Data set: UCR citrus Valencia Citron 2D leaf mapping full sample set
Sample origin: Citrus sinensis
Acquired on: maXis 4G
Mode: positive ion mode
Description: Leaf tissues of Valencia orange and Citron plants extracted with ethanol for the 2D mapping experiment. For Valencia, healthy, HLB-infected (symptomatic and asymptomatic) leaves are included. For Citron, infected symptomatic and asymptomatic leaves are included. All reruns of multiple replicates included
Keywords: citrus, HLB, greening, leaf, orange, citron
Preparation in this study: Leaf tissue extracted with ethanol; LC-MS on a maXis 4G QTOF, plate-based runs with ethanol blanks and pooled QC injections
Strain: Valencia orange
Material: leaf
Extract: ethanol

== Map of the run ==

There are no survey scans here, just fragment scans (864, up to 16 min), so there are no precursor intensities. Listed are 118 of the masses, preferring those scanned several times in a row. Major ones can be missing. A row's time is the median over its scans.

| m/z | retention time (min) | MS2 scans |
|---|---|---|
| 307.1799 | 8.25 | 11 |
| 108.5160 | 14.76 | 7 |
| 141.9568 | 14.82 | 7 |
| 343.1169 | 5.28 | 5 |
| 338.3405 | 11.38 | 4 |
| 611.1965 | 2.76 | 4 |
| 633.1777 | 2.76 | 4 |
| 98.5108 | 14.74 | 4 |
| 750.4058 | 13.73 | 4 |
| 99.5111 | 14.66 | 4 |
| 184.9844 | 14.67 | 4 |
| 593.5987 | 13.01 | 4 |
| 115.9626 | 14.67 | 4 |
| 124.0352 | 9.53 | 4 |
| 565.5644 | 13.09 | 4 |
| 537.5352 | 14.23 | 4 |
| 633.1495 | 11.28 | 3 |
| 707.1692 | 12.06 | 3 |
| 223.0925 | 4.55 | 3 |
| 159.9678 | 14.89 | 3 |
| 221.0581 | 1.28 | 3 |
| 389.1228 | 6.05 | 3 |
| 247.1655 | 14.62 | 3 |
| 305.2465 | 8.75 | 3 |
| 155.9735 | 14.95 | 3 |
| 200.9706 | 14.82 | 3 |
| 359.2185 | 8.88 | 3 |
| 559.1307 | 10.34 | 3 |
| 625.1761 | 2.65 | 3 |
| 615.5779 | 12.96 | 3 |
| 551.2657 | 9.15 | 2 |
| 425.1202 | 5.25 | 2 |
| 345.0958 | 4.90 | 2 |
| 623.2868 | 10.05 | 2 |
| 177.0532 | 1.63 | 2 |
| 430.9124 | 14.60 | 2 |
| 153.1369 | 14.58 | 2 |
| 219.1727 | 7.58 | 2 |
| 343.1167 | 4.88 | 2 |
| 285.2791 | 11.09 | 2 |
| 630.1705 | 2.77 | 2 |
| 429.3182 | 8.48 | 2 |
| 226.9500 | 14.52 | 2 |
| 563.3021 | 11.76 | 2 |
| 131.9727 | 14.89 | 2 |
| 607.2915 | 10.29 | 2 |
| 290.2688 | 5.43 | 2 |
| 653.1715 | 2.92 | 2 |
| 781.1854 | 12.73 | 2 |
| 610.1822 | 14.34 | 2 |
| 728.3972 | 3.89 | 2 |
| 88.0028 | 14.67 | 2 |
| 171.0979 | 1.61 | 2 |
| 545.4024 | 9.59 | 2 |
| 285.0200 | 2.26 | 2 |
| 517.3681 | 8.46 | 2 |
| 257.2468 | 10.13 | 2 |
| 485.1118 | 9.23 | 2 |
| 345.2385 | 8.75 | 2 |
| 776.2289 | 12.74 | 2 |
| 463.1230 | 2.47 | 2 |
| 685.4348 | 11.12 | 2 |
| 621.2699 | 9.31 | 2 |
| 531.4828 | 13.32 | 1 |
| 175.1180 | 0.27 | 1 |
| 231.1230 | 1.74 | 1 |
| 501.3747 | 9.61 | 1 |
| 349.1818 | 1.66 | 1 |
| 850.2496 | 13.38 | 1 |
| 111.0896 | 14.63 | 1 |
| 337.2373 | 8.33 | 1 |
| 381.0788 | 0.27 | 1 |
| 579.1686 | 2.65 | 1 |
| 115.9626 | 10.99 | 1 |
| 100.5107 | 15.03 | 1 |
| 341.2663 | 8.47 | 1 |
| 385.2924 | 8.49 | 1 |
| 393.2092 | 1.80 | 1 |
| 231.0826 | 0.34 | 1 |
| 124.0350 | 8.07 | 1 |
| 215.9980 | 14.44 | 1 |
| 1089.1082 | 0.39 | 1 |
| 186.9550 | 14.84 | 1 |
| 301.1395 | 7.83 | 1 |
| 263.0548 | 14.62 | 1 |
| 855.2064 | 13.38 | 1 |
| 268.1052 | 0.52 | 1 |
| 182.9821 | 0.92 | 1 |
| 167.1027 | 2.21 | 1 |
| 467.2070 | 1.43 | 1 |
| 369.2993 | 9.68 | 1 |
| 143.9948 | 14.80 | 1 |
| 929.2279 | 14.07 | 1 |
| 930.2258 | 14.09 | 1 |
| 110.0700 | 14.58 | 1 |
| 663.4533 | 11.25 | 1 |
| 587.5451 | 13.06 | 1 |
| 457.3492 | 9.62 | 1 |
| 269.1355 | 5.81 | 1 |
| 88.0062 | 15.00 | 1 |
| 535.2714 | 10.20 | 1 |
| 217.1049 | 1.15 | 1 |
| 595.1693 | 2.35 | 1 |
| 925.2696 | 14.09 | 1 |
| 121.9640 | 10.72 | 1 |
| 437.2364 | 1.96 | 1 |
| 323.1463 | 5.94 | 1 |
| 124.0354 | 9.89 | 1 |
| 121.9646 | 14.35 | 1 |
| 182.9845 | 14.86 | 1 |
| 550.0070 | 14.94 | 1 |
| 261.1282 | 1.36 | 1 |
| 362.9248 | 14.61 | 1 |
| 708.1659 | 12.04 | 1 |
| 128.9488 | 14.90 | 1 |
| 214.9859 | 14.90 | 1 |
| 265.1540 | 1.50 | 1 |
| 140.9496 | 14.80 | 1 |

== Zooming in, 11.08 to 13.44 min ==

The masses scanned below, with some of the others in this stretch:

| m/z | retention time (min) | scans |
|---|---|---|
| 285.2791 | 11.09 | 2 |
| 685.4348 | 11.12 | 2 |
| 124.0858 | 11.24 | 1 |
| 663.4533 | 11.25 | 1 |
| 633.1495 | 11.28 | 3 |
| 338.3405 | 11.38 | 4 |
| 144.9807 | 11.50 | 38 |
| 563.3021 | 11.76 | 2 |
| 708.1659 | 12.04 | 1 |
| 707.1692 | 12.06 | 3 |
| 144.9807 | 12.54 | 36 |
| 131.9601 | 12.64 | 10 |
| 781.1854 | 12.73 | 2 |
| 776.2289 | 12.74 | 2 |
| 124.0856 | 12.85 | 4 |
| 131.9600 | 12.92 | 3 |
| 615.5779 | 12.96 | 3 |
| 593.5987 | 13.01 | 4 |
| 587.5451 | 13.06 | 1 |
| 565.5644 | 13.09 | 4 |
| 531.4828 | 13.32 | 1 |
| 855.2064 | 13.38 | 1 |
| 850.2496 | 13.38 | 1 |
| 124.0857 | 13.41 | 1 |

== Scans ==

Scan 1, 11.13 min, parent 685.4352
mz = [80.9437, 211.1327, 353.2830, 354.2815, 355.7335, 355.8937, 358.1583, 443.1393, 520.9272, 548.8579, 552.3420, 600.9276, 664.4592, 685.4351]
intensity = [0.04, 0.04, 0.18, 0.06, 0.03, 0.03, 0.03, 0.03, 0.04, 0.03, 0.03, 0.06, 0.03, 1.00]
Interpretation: The ion is C42H63NaO4P+. Another ion of the same compound would help confirm this.

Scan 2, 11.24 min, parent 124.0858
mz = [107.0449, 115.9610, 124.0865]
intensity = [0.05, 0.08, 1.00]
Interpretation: Best ion formula, uncertain: C6H10N3+. A better scan would help confirm this.

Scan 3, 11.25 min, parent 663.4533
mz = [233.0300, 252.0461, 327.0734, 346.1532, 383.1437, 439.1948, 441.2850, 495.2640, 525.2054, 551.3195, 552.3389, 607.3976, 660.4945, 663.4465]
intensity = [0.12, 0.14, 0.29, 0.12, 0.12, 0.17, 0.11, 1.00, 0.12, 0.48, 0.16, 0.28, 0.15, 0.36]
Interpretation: Ion C42H64O4P+, likely [M+H]+ of C42H63O4P; structure open. Some main peaks are unassigned, so the spectrum may be mixed.

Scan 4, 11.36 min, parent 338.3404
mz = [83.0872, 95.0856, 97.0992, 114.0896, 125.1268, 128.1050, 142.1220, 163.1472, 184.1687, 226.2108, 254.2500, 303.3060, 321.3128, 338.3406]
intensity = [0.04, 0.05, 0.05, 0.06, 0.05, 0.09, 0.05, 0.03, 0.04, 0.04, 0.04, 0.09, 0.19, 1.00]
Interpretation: Probably FA 22:1 amide, C22H43NO, as [M+H]+.

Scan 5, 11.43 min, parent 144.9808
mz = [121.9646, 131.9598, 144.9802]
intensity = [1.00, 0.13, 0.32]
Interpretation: Reads as inorganic or metal-containing ion. Confidence 0.80.

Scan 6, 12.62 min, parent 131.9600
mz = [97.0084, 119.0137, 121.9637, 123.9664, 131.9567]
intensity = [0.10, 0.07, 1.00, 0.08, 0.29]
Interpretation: Reads as inorganic or metal-containing ion. A better scan would help confirm this. Confidence 0.75.

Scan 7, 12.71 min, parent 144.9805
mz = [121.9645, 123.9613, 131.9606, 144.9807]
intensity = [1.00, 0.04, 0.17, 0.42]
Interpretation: Reads as inorganic or metal-containing ion. A better scan would help confirm this. Confidence 0.76.

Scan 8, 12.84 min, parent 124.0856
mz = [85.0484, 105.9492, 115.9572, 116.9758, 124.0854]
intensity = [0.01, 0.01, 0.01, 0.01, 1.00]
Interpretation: Best ion formula, uncertain: C4H11N3Na+. A better scan would help confirm this.

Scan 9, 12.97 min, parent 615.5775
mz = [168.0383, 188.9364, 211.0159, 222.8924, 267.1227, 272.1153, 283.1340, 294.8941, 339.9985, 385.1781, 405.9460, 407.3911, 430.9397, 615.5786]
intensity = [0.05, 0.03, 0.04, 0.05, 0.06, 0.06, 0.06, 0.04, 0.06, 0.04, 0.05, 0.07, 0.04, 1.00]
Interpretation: Best ion formula, uncertain: C38H76N2NaO2+. Another ion of the same compound would help confirm this.

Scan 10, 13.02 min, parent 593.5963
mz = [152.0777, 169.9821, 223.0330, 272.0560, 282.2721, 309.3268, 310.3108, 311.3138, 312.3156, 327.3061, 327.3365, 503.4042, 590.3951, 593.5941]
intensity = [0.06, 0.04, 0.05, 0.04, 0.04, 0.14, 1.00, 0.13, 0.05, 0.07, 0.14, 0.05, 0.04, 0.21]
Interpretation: Ion C38H77N2O2+, likely [M+H]+ of C38H76N2O2; structure open. A better scan would help confirm this. Confidence 0.75.
Assigned peaks:
593.5941 C38H77N2O2+ (precursor)
327.3365 C20H43N2O+
310.3108 C20H40NO+
309.3268 C20H41N2+
Possible structures for C38H76N2O2 [M+H]+ (probability):
CCCCCCCCCCCCCCCCCC(=O)NCCNC(=O)CCCCCCCCCCCCCCCCC 0.40
CC(C)CCCCCCCCCCCCCCC(=O)NCCNC(=O)CCCCCCCCCCCCCCC(C)C 0.05
something else 0.55

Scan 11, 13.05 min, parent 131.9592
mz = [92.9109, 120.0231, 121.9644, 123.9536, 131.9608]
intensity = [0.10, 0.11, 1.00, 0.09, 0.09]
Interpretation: Reads as inorganic or metal-containing ion. A better scan would help confirm this. Confidence 0.76.

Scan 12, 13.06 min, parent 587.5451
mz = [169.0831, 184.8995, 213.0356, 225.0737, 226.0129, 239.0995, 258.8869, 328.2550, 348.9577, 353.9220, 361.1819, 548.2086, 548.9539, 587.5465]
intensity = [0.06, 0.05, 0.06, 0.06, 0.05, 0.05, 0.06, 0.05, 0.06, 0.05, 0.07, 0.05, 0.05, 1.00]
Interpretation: The ion is C36H72N2NaO2+. Another ion of the same compound would help confirm this.

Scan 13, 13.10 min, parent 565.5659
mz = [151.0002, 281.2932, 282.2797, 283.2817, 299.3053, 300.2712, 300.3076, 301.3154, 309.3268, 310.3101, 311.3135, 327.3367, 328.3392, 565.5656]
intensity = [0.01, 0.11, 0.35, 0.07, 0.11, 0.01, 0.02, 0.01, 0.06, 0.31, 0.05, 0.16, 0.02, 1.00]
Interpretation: [M+H]+ of C36H72N2O2; probably N-[2-(hexadecanoylamino)ethyl]octadecanamide, CCCCCCCCCCCCCCCCCC(=O)NCCNC(=O)CCCCCCCCCCCCCCC or a near isomer. Confidence 0.72.
Assigned peaks:
565.5656 C36H73N2O2+ (precursor)
327.3367 C20H43N2O+
310.3101 C20H40NO+
309.3268 C20H41N2+
299.3053 C18H39N2O+
282.2797 C18H36NO+
281.2932 C18H37N2+

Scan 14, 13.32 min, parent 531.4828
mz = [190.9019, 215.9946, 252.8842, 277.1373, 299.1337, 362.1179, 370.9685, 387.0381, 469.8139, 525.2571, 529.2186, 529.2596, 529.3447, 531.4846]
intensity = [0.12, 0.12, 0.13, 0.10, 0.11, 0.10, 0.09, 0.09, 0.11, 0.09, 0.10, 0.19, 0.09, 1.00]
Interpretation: Best ion formula, uncertain: C32H64N2NaO2+. Another ion of the same compound would help confirm this. Some main peaks are unassigned, so the spectrum may be mixed.

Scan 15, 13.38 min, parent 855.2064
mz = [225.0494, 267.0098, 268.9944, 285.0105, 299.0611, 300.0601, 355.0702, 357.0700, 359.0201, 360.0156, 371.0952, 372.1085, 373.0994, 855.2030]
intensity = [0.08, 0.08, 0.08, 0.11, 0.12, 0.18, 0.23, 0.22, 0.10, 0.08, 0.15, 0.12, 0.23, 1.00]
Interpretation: Best ion formula, uncertain: C42H40NaO18+. A better scan would help confirm this. Confidence 0.77.
Assigned peaks:
855.2030 C42H40NaO18+ (precursor)
299.0611 C9H15O11+
267.0098 C9H8NaO8+

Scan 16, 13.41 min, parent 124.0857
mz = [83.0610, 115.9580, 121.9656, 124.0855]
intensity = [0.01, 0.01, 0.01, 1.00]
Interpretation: Best ion formula, uncertain: C6H10N3+. A better scan would help confirm this.

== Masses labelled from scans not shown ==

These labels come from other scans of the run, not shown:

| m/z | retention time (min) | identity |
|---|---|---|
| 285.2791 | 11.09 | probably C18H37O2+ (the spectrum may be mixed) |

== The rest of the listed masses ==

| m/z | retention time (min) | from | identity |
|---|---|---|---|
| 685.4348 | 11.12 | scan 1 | probably C42H63NaO4P+ |
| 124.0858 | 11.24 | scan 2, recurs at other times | tentatively C6H10N3+ (perhaps background, or a peak's tail) |
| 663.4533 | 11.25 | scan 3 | probably C42H63O4P [M+H]+ (the spectrum may be mixed) |
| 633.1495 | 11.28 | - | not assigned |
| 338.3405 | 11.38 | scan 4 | likely FA 22:1 amide, C22H43NO [M+H]+, usually a lab contaminant |
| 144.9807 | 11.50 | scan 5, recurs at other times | probably an inorganic or metal-containing ion (perhaps background, or a peak's tail) |
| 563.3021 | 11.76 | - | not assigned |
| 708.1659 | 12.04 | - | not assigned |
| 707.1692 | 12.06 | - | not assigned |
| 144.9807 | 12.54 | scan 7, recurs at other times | probably an inorganic or metal-containing ion (perhaps background, or a peak's tail) |
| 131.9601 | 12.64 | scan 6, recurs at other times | probably an inorganic or metal-containing ion (perhaps background, or a peak's tail) |
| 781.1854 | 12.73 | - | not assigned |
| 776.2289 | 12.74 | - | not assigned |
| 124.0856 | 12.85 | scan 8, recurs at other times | tentatively C4H11N3Na+ (perhaps background, or a peak's tail) |
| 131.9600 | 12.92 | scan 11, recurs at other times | probably an inorganic or metal-containing ion (perhaps background, or a peak's tail) |
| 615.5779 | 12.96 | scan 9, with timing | probably [M+Na]+ of the molecule that gives 593.5987 (C38H76N2O2) |
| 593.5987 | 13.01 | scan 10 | probably C38H76N2O2 [M+H]+ |
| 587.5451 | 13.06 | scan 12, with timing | probably [M+Na]+ of the molecule that gives 565.5644 (likely N-[2-(hexadecanoylamino)ethyl]octadecanamide or an isomer), usually a lab contaminant |
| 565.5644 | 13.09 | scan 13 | likely N-[2-(hexadecanoylamino)ethyl]octadecanamide or an isomer, C36H72N2O2 [M+H]+, usually a lab contaminant |
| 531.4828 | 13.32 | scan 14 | tentatively C32H64N2NaO2+ (the spectrum may be mixed) |
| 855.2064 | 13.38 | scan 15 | tentatively C42H40NaO18+ |
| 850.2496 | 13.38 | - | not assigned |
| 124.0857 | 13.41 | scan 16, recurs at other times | tentatively C6H10N3+ (perhaps background, or a peak's tail) |

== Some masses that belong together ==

- At 13.01 min, 2 masses probably come from one molecule, C38H76N2O2: 593.5987 [M+H]+ and 615.5779 [M+Na]+.
- At 13.09 min, 2 masses probably come from one molecule, likely N-[2-(hexadecanoylamino)ethyl]octadecanamide or an isomer (C36H72N2O2), usually a lab contaminant: 565.5644 [M+H]+ and 587.5451 [M+Na]+.